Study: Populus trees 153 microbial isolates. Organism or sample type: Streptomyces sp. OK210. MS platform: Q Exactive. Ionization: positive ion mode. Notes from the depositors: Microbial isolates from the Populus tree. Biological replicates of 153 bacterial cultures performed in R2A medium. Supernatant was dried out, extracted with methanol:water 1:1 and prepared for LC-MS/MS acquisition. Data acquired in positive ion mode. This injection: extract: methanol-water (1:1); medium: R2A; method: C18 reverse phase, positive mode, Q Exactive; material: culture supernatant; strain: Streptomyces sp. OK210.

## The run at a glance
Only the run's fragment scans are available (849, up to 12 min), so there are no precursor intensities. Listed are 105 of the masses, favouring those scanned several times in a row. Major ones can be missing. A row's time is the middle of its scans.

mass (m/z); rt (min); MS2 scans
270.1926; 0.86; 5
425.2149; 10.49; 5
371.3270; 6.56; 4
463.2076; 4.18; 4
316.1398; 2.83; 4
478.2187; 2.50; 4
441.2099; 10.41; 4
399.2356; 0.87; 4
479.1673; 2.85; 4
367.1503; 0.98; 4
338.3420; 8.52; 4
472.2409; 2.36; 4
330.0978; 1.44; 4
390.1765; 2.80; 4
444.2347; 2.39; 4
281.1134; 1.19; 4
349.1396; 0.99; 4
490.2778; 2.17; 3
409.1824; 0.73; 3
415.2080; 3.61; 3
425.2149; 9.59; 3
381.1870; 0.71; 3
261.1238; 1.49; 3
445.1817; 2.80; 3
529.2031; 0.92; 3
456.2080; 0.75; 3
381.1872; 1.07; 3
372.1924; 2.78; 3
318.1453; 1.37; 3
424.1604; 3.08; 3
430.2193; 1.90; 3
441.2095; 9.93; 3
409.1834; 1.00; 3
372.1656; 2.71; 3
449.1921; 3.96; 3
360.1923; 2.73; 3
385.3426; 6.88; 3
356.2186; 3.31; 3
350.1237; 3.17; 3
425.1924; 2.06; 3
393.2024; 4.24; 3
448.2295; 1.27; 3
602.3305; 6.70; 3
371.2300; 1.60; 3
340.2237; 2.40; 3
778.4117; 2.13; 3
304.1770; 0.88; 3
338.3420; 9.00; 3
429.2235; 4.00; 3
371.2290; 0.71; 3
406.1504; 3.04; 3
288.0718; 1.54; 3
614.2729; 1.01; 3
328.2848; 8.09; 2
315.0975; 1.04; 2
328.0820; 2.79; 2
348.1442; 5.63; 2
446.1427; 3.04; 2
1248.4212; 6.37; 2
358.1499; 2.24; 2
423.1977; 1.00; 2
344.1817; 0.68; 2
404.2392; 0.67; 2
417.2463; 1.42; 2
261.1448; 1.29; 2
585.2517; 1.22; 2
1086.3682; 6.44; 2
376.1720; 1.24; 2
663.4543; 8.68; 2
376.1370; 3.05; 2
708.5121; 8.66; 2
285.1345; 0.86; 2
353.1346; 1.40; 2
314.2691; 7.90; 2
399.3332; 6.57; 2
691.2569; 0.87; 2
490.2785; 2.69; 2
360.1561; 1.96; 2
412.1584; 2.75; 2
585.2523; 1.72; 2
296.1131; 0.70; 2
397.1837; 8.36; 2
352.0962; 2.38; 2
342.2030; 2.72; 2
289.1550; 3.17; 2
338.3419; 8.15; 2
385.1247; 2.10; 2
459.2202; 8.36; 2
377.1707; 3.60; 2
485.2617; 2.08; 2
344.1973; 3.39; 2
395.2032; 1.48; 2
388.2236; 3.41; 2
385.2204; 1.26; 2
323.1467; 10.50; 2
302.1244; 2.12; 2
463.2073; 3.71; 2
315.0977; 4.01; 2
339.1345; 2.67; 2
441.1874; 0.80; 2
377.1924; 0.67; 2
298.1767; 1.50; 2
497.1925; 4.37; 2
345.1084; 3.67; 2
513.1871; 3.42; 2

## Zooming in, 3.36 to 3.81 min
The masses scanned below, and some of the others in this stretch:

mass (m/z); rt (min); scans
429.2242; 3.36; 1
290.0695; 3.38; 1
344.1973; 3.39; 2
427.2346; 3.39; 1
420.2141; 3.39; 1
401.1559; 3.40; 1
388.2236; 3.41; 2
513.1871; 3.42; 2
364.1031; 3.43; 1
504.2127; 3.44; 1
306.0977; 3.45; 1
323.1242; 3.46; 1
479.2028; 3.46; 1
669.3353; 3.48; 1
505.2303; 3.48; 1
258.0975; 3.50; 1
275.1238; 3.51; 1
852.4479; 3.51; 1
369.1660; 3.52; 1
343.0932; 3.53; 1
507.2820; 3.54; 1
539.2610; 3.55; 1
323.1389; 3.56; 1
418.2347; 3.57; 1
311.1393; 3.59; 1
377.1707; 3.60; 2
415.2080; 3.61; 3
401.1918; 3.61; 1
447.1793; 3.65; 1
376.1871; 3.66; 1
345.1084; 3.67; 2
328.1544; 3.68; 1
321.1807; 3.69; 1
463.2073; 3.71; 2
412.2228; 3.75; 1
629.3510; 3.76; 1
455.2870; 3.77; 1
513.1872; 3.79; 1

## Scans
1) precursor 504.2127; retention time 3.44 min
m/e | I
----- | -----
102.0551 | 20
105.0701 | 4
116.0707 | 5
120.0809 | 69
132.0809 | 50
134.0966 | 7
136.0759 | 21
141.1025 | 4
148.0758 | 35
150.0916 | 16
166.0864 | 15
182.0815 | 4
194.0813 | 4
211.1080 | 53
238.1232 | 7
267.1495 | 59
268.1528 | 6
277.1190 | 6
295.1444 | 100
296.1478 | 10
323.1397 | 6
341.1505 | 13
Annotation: Tentative composition C28H30N3O6+.
Chance of each structure for C28H29N3O6 [M+H]+:
- NC(Cc1ccc(O)cc1)C(=O)N1Cc2ccccc2CC1C(=O)NC(Cc1ccc(O)cc1)C(=O)O (0.12)
- none of these (0.88)
Peaks:
- 102.0551 C4H8NO2+
- 105.0701 C8H9+
- 116.0707 C5H10NO2+
- 132.0809 C9H10N+
- 134.0966 C9H12N+
- 136.0759 C8H10NO+
- 141.1025 C7H13N2O+
- 148.0758 C9H10NO+
- 150.0916 C9H12NO+
- 166.0864 C9H12NO2+
- 182.0815 C9H12NO3+
- 211.1080 C10H15N2O3+
- 238.1232 C16H16NO+
- 267.1495 C17H19N2O+
- 277.1190 C14H17N2O4+
- 295.1444 C18H19N2O2+
- 323.1397 C19H19N2O3+
- 341.1505 C19H21N2O4+

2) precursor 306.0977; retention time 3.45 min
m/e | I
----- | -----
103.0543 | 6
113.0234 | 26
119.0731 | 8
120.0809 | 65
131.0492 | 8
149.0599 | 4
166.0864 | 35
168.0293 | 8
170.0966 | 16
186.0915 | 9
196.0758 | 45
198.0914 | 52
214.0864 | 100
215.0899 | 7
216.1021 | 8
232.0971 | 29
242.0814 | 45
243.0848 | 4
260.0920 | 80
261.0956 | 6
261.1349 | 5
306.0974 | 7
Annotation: Composition C15H16NO6+; not identified further. Likely class: Carboxylic acids and derivatives.
Peaks:
- 103.0543 C8H7+
- 113.0234 C5H5O3+
- 131.0492 C9H7O+
- 166.0864 C9H12NO2+
- 168.0293 C7H6NO4+
- 170.0966 C12H12N+
- 186.0915 C12H12NO+
- 196.0758 C13H10NO+
- 198.0914 C13H12NO+
- 214.0864 C13H12NO2+ loss of C2H4O4
- 216.1021 C13H14NO2+ loss of C2H2O4
- 232.0971 C13H14NO3+ loss of C2H2O3
- 242.0814 C14H12NO3+ loss of CH2O2 + H2O
- 260.0920 C14H14NO4+ loss of CH2O2
- 306.0974 C15H16NO6+ (precursor)

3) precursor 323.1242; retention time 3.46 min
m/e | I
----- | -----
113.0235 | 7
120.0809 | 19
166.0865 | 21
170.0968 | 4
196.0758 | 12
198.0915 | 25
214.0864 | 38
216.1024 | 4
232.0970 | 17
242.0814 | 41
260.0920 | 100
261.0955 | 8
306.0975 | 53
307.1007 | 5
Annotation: Ion C15H19N2O6+, likely [M+NH4]+ of C15H15NO6; structure open.
Peaks:
- 113.0235 C5H5O3+
- 166.0865 C9H12NO2+
- 170.0968 C12H12N+
- 196.0758 C13H10NO+
- 198.0915 C13H12NO+
- 214.0864 C13H12NO2+
- 216.1024 C13H14NO2+
- 232.0970 C13H14NO3+ loss of C2H5NO3
- 242.0814 C14H12NO3+
- 260.0920 C14H14NO4+ loss of CH5NO2
- 306.0975 C15H16NO6+ loss of NH3

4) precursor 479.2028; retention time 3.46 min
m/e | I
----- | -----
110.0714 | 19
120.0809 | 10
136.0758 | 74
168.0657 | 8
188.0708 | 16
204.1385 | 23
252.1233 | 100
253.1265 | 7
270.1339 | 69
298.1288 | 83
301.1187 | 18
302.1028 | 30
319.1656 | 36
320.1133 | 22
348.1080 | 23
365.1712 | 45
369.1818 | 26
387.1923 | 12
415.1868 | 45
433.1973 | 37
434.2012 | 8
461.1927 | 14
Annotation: Ion C23H31N2O9+, likely [M+H]+ of C23H30N2O9; structure open.
Peaks:
- 136.0758 C8H10NO+
- 168.0657 C8H10NO3+
- 188.0708 C11H10NO2+
- 204.1385 C13H18NO+
- 252.1233 C13H18NO4+
- 270.1339 C13H20NO5+
- 298.1288 C14H20NO6+
- 301.1187 C16H17N2O4+
- 302.1028 C16H16NO5+
- 319.1656 C17H23N2O4+
- 320.1133 C16H18NO6+
- 348.1080 C17H18NO7+
- 365.1712 C18H25N2O6+
- 369.1818 C21H25N2O4+
- 387.1923 C21H27N2O5+ loss of C2H4O4
- 415.1868 C22H27N2O6+ loss of CH2O2 + H2O
- 433.1973 C22H29N2O7+ loss of CH2O2
- 461.1927 C23H29N2O8+ loss of H2O

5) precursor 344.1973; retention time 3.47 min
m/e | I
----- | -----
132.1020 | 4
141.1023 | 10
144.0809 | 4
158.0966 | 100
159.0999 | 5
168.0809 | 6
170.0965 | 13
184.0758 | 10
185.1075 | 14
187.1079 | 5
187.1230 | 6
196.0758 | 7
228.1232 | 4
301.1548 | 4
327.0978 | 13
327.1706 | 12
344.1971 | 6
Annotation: Ion C19H26N3O3+, likely [M+H]+ of C19H25N3O3; structure open. Likely class: Carboxylic acids and derivatives.
Chance of each structure for C19H25N3O3 [M+H]+:
- CCC(C)C(NC(=O)C1Cc2c([nH]c3ccccc23)C(C)N1)C(=O)O (in silico) (0.11)
- CC(C)CC(NC(=O)C1Cc2c([nH]c3ccccc23)C(C)N1)C(=O)O (in silico) (0.03)
- none of these (0.86)
Peaks:
- 132.1020 C6H14NO2+
- 141.1023 C7H13N2O+
- 144.0809 C10H10N+
- 158.0966 C11H12N+
- 168.0809 C12H10N+
- 170.0965 C12H12N+
- 184.0758 C12H10NO+
- 185.1075 C12H13N2+
- 187.1079 C8H15N2O3+
- 187.1230 C12H15N2+
- 196.0758 C13H10NO+
- 327.1706 C19H23N2O3+ loss of NH3
- 344.1971 C19H26N3O3+ (precursor)

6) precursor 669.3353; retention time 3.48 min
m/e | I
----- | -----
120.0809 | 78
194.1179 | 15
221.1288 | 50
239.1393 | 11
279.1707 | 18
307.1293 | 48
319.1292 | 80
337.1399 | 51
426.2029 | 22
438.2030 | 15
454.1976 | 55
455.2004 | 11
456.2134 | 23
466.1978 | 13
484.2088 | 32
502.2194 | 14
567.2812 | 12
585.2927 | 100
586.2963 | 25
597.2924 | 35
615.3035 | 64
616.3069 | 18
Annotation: Precursor loses 3 H2O to 615.3035. Formula: undetermined. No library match.

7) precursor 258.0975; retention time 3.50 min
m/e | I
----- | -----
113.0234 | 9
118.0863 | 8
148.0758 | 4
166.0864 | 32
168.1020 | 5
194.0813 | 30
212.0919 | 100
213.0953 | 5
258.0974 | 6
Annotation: Composition C11H16NO6+; not identified further. Likely class: Carboxylic acids and derivatives.
Peaks:
- 113.0234 C5H5O3+
- 118.0863 C5H12NO2+
- 166.0864 C9H12NO2+ loss of C2H4O4
- 168.1020 C9H14NO2+ loss of C2H2O4
- 194.0813 C10H12NO3+ loss of CH2O2 + H2O
- 212.0919 C10H14NO4+ loss of CH2O2
- 258.0974 C11H16NO6+ (precursor)

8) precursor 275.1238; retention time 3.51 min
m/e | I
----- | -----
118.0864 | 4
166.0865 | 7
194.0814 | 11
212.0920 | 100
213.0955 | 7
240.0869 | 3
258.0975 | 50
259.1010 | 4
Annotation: Ion C11H19N2O6+, likely [M+NH4]+ of C11H15NO6; structure open. Likely class: Carboxylic acids and derivatives.
Chance of each structure for C11H15NO6 [M+NH4]+:
- CC(C)C(NC(=O)C(O)=CC=CC(=O)O)C(=O)O (in silico) (0.12)
- none of these (0.88)
Peaks:
- 166.0865 C9H12NO2+
- 194.0814 C10H12NO3+
- 212.0920 C10H14NO4+ loss of CH5NO2
- 258.0975 C11H16NO6+ loss of NH3

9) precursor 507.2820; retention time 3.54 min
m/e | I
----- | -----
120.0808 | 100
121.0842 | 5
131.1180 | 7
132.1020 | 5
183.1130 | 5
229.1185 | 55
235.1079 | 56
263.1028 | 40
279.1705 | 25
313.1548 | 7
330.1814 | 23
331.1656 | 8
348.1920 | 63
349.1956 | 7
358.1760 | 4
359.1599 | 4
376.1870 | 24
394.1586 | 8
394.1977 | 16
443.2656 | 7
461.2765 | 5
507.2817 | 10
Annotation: Ion C25H39N4O7+, likely [M+H]+ of C25H38N4O7; structure open.
Peaks:
- 131.1180 C6H15N2O+
- 132.1020 C6H14NO2+
- 183.1130 C9H15N2O2+
- 229.1185 C10H17N2O4+
- 235.1079 C12H15N2O3+
- 263.1028 C13H15N2O4+
- 279.1705 C15H23N2O3+
- 313.1548 C18H21N2O3+
- 330.1814 C18H24N3O3+
- 331.1656 C18H23N2O4+
- 348.1920 C18H26N3O4+
- 358.1760 C19H24N3O4+
- 359.1599 C19H23N2O5+
- 376.1870 C19H26N3O5+
- 394.1977 C19H28N3O6+
- 443.2656 C24H35N4O4+ loss of CH2O2 + H2O
- 461.2765 C24H37N4O5+ loss of CH2O2
- 507.2817 C25H39N4O7+ (precursor)

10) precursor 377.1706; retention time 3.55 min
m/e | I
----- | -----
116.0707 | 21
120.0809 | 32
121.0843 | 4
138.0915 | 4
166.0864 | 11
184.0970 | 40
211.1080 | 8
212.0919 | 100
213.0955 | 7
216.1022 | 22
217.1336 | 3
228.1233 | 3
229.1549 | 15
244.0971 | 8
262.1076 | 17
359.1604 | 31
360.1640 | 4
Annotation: Ion C19H25N2O6+, likely [M+H]+ of C19H24N2O6; structure open.
Peaks:
- 116.0707 C5H10NO2+
- 138.0915 C8H12NO+
- 166.0864 C9H12NO2+
- 184.0970 C9H14NO3+
- 211.1080 C10H15N2O3+
- 212.0919 C10H14NO4+
- 216.1022 C13H14NO2+
- 229.1549 C11H21N2O3+
- 244.0971 C14H14NO3+
- 262.1076 C14H16NO4+
- 359.1604 C19H23N2O5+ loss of H2O

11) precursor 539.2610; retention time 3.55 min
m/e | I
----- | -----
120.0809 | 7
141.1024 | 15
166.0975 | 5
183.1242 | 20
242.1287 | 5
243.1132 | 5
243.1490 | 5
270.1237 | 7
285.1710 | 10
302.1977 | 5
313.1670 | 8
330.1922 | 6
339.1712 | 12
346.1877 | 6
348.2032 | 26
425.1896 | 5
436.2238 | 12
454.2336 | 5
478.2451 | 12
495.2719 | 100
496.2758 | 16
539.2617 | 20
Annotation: Ion C27H35N6O6+, likely [M+H]+ of C27H34N6O6; structure open.
Peaks:
- 141.1024 C7H13N2O+
- 166.0975 C8H12N3O+
- 183.1242 C8H15N4O+
- 242.1287 C14H16N3O+
- 243.1132 C14H15N2O2+
- 243.1490 C15H19N2O+
- 270.1237 C15H16N3O2+
- 313.1670 C17H21N4O2+
- 339.1712 C20H23N2O3+
- 346.1877 C17H24N5O3+
- 348.2032 C17H26N5O3+
- 436.2238 C25H30N3O4+
- 454.2336 C25H32N3O5+ loss of C2H3N3O
- 478.2451 C26H32N5O4+ loss of CH3NO2
- 495.2719 C26H35N6O4+ loss of CO2
- 539.2617 C27H35N6O6+ (precursor)

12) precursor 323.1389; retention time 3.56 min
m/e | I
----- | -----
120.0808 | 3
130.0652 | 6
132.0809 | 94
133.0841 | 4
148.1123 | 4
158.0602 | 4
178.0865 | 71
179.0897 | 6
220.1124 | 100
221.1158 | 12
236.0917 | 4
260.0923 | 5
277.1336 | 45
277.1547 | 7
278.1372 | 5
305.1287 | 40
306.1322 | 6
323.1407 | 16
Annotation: Ion C19H19N2O3+, likely [M+H]+ of C19H18N2O3; structure open.
Chance of each structure for C19H18N2O3 [M+H]+:
- O=C(CNC(Cc1ccccc1)C(=O)O)c1c[nH]c2ccccc12 (in silico) (0.19)
- none of these (0.81)
Peaks:
- 130.0652 C9H8N+
- 132.0809 C9H10N+
- 148.1123 C10H14N+
- 178.0865 C10H12NO2+
- 220.1124 C16H14N+
- 277.1336 C18H17N2O+ loss of CH2O2
- 305.1287 C19H17N2O2+ loss of H2O
- 323.1407 C19H19N2O3+ (precursor)

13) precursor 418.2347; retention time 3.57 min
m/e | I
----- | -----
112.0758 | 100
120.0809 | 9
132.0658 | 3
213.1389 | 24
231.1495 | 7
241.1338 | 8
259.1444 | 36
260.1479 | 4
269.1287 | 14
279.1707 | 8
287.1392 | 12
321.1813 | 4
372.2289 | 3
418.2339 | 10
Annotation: Ion C22H32N3O5+, likely [M+H]+ of C22H31N3O5; structure open.
Peaks:
- 112.0758 C6H10NO+
- 213.1389 C14H17N2+
- 231.1495 C14H19N2O+
- 241.1338 C15H17N2O+
- 259.1444 C15H19N2O2+
- 269.1287 C16H17N2O2+
- 279.1707 C15H23N2O3+
- 287.1392 C16H19N2O3+
- 418.2339 C22H32N3O5+ (precursor)

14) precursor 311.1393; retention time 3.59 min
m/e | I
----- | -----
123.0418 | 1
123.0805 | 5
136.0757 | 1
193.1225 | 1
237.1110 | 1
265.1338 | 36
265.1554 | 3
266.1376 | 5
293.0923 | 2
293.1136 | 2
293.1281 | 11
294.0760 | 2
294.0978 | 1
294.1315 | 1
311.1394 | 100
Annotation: Ion C18H19N2O3+, likely [M+H]+ of C18H18N2O3; structure open.
Peaks:
- 123.0805 C8H11O+
- 265.1338 C17H17N2O+ loss of CH2O2
- 293.1281 C18H17N2O2+ loss of H2O
- 311.1394 C18H19N2O3+ (precursor)

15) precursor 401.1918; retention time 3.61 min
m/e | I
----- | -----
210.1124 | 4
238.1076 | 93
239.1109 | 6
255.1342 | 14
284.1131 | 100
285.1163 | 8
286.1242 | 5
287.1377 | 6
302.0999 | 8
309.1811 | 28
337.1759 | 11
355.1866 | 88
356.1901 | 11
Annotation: C18H29N2O8+ fits the precursor's mass; [M+H]+ of C18H28N2O8. Structure not assigned.
Peaks:
- 238.1076 C12H16NO4+
- 255.1342 C12H19N2O4+
- 284.1131 C13H18NO6+
- 309.1811 C16H25N2O4+ loss of C2H4O4
- 337.1759 C17H25N2O5+ loss of CH2O2 + H2O
- 355.1866 C17H27N2O6+ loss of CH2O2

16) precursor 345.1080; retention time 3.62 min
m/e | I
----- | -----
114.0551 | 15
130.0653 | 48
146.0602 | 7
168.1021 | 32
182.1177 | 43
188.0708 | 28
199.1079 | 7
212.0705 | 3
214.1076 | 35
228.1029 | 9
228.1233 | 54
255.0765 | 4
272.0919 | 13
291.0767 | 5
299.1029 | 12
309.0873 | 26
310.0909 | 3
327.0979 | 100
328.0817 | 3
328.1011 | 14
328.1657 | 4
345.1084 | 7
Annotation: Ion C17H17N2O6+, likely [M+H]+ of C17H16N2O6; structure open.
Peaks:
- 114.0551 C5H8NO2+
- 130.0653 C9H8N+
- 146.0602 C9H8NO+
- 188.0708 C11H10NO2+
- 228.1029 C14H14NO2+
- 272.0919 C15H14NO4+ loss of C2H3NO2
- 291.0767 C17H11N2O3+ loss of 3 H2O
- 299.1029 C16H15N2O4+ loss of CH2O2
- 309.0873 C17H13N2O4+ loss of 2 H2O
- 327.0979 C17H15N2O5+ loss of H2O
- 345.1084 C17H17N2O6+ (precursor)

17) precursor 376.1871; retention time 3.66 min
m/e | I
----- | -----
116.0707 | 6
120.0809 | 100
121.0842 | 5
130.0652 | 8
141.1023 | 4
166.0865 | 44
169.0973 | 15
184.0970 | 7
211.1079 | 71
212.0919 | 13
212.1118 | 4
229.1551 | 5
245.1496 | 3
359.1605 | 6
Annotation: Composition C19H26N3O5+; not identified further.
Peaks:
- 116.0707 C5H10NO2+
- 130.0652 C9H8N+
- 141.1023 C7H13N2O+
- 166.0865 C9H12NO2+
- 169.0973 C8H13N2O2+
- 184.0970 C9H14NO3+
- 211.1079 C10H15N2O3+
- 212.0919 C10H14NO4+
- 229.1551 C11H21N2O3+
- 359.1605 C19H23N2O5+ loss of NH3

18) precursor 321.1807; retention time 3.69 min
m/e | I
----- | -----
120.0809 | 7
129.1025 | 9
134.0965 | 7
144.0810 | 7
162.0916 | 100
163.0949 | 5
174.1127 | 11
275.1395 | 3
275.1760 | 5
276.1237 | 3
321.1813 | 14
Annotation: Ion C17H25N2O4+, likely [M+H]+ of C17H24N2O4; structure open.
Peaks:
- 129.1025 C6H13N2O+
- 134.0965 C9H12N+
- 144.0810 C10H10N+
- 162.0916 C10H12NO+
- 174.1127 C8H16NO3+
- 275.1760 C16H23N2O2+ loss of CH2O2
- 321.1813 C17H25N2O4+ (precursor)

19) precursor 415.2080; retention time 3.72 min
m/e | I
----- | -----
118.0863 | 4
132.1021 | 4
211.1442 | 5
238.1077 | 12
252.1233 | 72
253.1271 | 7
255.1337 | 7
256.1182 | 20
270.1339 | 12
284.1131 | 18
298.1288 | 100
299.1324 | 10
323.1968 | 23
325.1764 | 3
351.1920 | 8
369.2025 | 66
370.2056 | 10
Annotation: Ion C19H31N2O8+, likely [M+H]+ of C19H30N2O8; structure open.
Peaks:
- 132.1021 C6H14NO2+
- 211.1442 C11H19N2O2+
- 238.1077 C12H16NO4+
- 252.1233 C13H18NO4+
- 255.1337 C12H19N2O4+
- 256.1182 C12H18NO5+
- 270.1339 C13H20NO5+
- 284.1131 C13H18NO6+
- 298.1288 C14H20NO6+
- 323.1968 C17H27N2O4+ loss of C2H4O4
- 351.1920 C18H27N2O5+ loss of CH2O2 + H2O
- 369.2025 C18H29N2O6+ loss of CH2O2

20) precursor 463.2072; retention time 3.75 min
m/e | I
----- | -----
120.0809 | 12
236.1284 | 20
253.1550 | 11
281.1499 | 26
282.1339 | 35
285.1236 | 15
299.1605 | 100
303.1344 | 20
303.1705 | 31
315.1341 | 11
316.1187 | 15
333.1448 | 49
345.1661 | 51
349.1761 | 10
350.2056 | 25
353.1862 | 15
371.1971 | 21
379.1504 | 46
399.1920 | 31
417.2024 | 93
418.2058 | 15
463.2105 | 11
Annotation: Ion C23H31N2O8+, likely [M+H]+ of C23H30N2O8; structure open.
Peaks:
- 236.1284 C13H18NO3+
- 253.1550 C13H21N2O3+
- 281.1499 C14H21N2O4+
- 282.1339 C14H20NO5+
- 285.1236 C16H17N2O3+
- 299.1605 C14H23N2O5+
- 303.1344 C16H19N2O4+
- 303.1705 C17H23N2O3+
- 315.1341 C17H19N2O4+
- 316.1187 C17H18NO5+
- 333.1448 C17H21N2O5+
- 345.1661 C15H25N2O7+
- 349.1761 C18H25N2O5+
- 353.1862 C21H25N2O3+
- 371.1971 C21H27N2O4+ loss of C2H4O4
- 379.1504 C18H23N2O7+ loss of C5H8O
- 399.1920 C22H27N2O5+ loss of CH2O2 + H2O
- 417.2024 C22H29N2O6+ loss of CH2O2
- 463.2105 C23H31N2O8+ (precursor)

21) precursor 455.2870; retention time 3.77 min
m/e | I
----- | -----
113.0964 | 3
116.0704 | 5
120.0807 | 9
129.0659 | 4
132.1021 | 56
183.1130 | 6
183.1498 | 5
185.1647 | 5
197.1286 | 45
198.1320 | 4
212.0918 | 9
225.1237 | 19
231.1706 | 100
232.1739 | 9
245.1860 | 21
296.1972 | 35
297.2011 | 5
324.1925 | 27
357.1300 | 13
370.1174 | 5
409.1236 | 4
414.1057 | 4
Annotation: Ion C22H39N4O6+, likely [M+H]+ of C22H38N4O6; structure open.
Peaks:
- 116.0704 C5H10NO2+
- 132.1021 C6H14NO2+
- 183.1130 C9H15N2O2+
- 183.1498 C10H19N2O+
- 185.1647 C10H21N2O+
- 197.1286 C10H17N2O2+
- 212.0918 C10H14NO4+
- 225.1237 C11H17N2O3+
- 231.1706 C11H23N2O3+
- 245.1860 C12H25N2O3+
- 296.1972 C15H26N3O3+
- 324.1925 C16H26N3O4+

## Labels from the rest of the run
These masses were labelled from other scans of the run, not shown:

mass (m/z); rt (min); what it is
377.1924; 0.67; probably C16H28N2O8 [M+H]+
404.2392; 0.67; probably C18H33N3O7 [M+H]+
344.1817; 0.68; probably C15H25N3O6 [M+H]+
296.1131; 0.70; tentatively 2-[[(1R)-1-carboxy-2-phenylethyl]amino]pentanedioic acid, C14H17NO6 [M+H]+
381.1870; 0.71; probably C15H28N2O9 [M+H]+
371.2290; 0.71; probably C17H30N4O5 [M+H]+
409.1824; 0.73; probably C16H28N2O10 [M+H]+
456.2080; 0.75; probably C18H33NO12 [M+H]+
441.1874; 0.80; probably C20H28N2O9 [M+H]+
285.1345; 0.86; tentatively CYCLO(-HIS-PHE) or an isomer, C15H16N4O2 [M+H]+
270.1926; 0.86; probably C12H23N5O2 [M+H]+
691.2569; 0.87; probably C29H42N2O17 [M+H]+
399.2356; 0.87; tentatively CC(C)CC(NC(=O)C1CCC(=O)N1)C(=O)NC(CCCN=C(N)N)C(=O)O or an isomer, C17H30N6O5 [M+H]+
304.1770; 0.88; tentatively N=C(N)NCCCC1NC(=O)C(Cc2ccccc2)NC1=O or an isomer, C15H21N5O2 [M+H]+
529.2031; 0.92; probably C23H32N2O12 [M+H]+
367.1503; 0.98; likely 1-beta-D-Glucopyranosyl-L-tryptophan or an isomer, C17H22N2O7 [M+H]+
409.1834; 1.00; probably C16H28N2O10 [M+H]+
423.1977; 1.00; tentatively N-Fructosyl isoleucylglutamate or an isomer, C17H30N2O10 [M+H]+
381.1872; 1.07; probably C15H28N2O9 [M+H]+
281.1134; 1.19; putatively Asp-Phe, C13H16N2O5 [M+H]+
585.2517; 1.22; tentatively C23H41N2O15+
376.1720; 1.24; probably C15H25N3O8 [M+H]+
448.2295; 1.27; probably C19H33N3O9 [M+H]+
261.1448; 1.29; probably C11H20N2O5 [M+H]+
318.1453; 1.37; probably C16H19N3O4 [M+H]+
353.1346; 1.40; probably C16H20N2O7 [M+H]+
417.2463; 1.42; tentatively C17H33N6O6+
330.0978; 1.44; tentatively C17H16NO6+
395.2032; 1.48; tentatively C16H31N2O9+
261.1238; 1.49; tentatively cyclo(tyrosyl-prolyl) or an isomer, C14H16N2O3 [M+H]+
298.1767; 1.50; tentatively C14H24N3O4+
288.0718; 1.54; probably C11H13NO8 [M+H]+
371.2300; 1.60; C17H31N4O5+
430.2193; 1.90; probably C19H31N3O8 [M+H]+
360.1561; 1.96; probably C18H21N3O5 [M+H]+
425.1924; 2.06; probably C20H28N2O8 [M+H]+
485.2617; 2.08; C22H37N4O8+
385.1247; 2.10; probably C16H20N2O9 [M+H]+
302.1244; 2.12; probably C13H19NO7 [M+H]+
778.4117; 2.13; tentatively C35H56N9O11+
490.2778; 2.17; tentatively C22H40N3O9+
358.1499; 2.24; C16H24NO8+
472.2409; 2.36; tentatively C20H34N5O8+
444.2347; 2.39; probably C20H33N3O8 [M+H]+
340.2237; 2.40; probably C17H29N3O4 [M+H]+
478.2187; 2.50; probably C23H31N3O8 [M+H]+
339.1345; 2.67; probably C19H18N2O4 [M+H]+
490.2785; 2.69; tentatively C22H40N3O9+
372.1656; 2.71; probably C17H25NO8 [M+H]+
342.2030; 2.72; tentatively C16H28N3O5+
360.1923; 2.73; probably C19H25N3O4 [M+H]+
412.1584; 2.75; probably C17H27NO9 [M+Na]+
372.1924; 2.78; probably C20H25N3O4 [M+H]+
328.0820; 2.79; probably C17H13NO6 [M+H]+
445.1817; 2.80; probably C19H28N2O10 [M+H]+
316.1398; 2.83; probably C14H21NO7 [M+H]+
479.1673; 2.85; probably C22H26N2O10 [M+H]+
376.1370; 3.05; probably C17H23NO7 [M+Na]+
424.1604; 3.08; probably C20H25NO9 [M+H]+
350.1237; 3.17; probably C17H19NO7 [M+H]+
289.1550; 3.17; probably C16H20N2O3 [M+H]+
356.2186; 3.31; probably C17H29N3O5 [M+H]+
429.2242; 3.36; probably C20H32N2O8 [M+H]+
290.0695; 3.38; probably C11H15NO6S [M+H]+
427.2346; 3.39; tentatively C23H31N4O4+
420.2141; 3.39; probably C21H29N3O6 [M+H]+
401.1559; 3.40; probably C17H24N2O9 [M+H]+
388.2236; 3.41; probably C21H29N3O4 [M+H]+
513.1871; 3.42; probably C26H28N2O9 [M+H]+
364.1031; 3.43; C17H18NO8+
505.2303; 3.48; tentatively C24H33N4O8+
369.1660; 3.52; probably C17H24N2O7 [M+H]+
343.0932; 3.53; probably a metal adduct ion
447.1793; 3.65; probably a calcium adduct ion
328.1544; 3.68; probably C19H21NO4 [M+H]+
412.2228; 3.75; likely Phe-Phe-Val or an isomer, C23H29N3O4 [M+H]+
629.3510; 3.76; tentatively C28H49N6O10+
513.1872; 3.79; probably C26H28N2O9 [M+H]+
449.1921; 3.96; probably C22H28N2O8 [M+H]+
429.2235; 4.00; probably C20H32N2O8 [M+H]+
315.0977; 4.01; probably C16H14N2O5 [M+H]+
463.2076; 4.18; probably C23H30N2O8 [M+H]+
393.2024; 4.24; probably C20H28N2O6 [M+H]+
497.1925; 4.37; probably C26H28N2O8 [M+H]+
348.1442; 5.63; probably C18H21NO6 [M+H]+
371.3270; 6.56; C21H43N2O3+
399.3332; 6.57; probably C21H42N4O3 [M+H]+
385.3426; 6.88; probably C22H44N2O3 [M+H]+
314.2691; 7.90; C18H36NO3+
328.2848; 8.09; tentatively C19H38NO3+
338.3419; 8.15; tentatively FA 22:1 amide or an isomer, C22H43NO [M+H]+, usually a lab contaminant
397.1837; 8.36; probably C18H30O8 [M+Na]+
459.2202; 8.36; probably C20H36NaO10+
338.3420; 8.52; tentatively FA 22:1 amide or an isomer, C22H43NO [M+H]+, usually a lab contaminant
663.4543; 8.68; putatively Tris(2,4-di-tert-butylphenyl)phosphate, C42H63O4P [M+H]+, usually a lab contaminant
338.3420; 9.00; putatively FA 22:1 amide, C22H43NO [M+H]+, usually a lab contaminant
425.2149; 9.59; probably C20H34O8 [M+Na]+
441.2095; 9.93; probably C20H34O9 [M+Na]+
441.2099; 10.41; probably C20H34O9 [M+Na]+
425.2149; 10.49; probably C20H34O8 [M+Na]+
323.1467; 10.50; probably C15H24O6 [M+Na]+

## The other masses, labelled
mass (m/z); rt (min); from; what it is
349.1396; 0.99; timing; probably [M+H-H2O]+ of the molecule that gives 367.1503 (likely 1-beta-D-Glucopyranosyl-L-tryptophan or an isomer)
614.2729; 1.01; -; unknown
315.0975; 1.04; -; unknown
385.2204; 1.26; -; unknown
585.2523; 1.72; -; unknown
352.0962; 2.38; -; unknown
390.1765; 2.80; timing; probably [M+H]+ of the molecule that gives 412.1584 (C17H27NO9)
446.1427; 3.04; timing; probably [M+Na]+ of the molecule that gives 424.1604 (C20H25NO9)
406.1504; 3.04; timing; probably [M+H-H2O]+ of the molecule that gives 424.1604 (C20H25NO9)
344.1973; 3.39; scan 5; probably C19H25N3O3 [M+H]+
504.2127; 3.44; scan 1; tentatively C28H30N3O6+
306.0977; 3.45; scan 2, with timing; probably [M+H]+ of the molecule that gives 323.1242 (C15H15NO6)
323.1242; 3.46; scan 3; probably C15H15NO6 [M+NH4]+
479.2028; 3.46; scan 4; probably C23H30N2O9 [M+H]+
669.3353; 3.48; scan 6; unknown
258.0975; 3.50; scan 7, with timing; probably [M+H]+ of the molecule that gives 275.1238 (C11H15NO6)
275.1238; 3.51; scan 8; probably C11H15NO6 [M+NH4]+
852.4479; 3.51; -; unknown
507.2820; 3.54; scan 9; probably C25H38N4O7 [M+H]+
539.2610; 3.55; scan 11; probably C27H34N6O6 [M+H]+
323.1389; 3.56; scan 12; probably C19H18N2O3 [M+H]+
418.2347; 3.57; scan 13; probably C22H31N3O5 [M+H]+
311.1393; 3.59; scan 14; probably C18H18N2O3 [M+H]+
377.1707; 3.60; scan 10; probably C19H24N2O6 [M+H]+
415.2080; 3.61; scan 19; probably C19H30N2O8 [M+H]+
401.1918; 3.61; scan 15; probably C18H28N2O8 [M+H]+
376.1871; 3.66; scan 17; C19H26N3O5+
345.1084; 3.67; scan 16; probably C17H16N2O6 [M+H]+
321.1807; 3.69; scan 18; probably C17H24N2O4 [M+H]+
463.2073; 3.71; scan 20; probably C23H30N2O8 [M+H]+
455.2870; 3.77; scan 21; probably C22H38N4O6 [M+H]+
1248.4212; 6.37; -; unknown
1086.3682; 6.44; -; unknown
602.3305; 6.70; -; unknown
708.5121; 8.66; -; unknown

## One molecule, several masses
- At 0.98 min, 2 masses probably come from one molecule, likely 1-beta-D-Glucopyranosyl-L-tryptophan or an isomer (C17H22N2O7): 367.1503 [M+H]+ and 349.1396 [M+H-H2O]+.
- At 2.75 min, 2 masses probably come from one molecule, C17H27NO9: 412.1584 [M+Na]+ and 390.1765 [M+H]+.
- At 3.08 min, 3 masses probably come from one molecule, C20H25NO9: 424.1604 [M+H]+, 446.1427 [M+Na]+ and 406.1504 [M+H-H2O]+.
- At 3.46 min, 2 masses probably come from one molecule, C15H15NO6: 323.1242 [M+NH4]+ and 306.0977 [M+H]+.
- At 3.51 min, 2 masses probably come from one molecule, C11H15NO6: 275.1238 [M+NH4]+ and 258.0975 [M+H]+.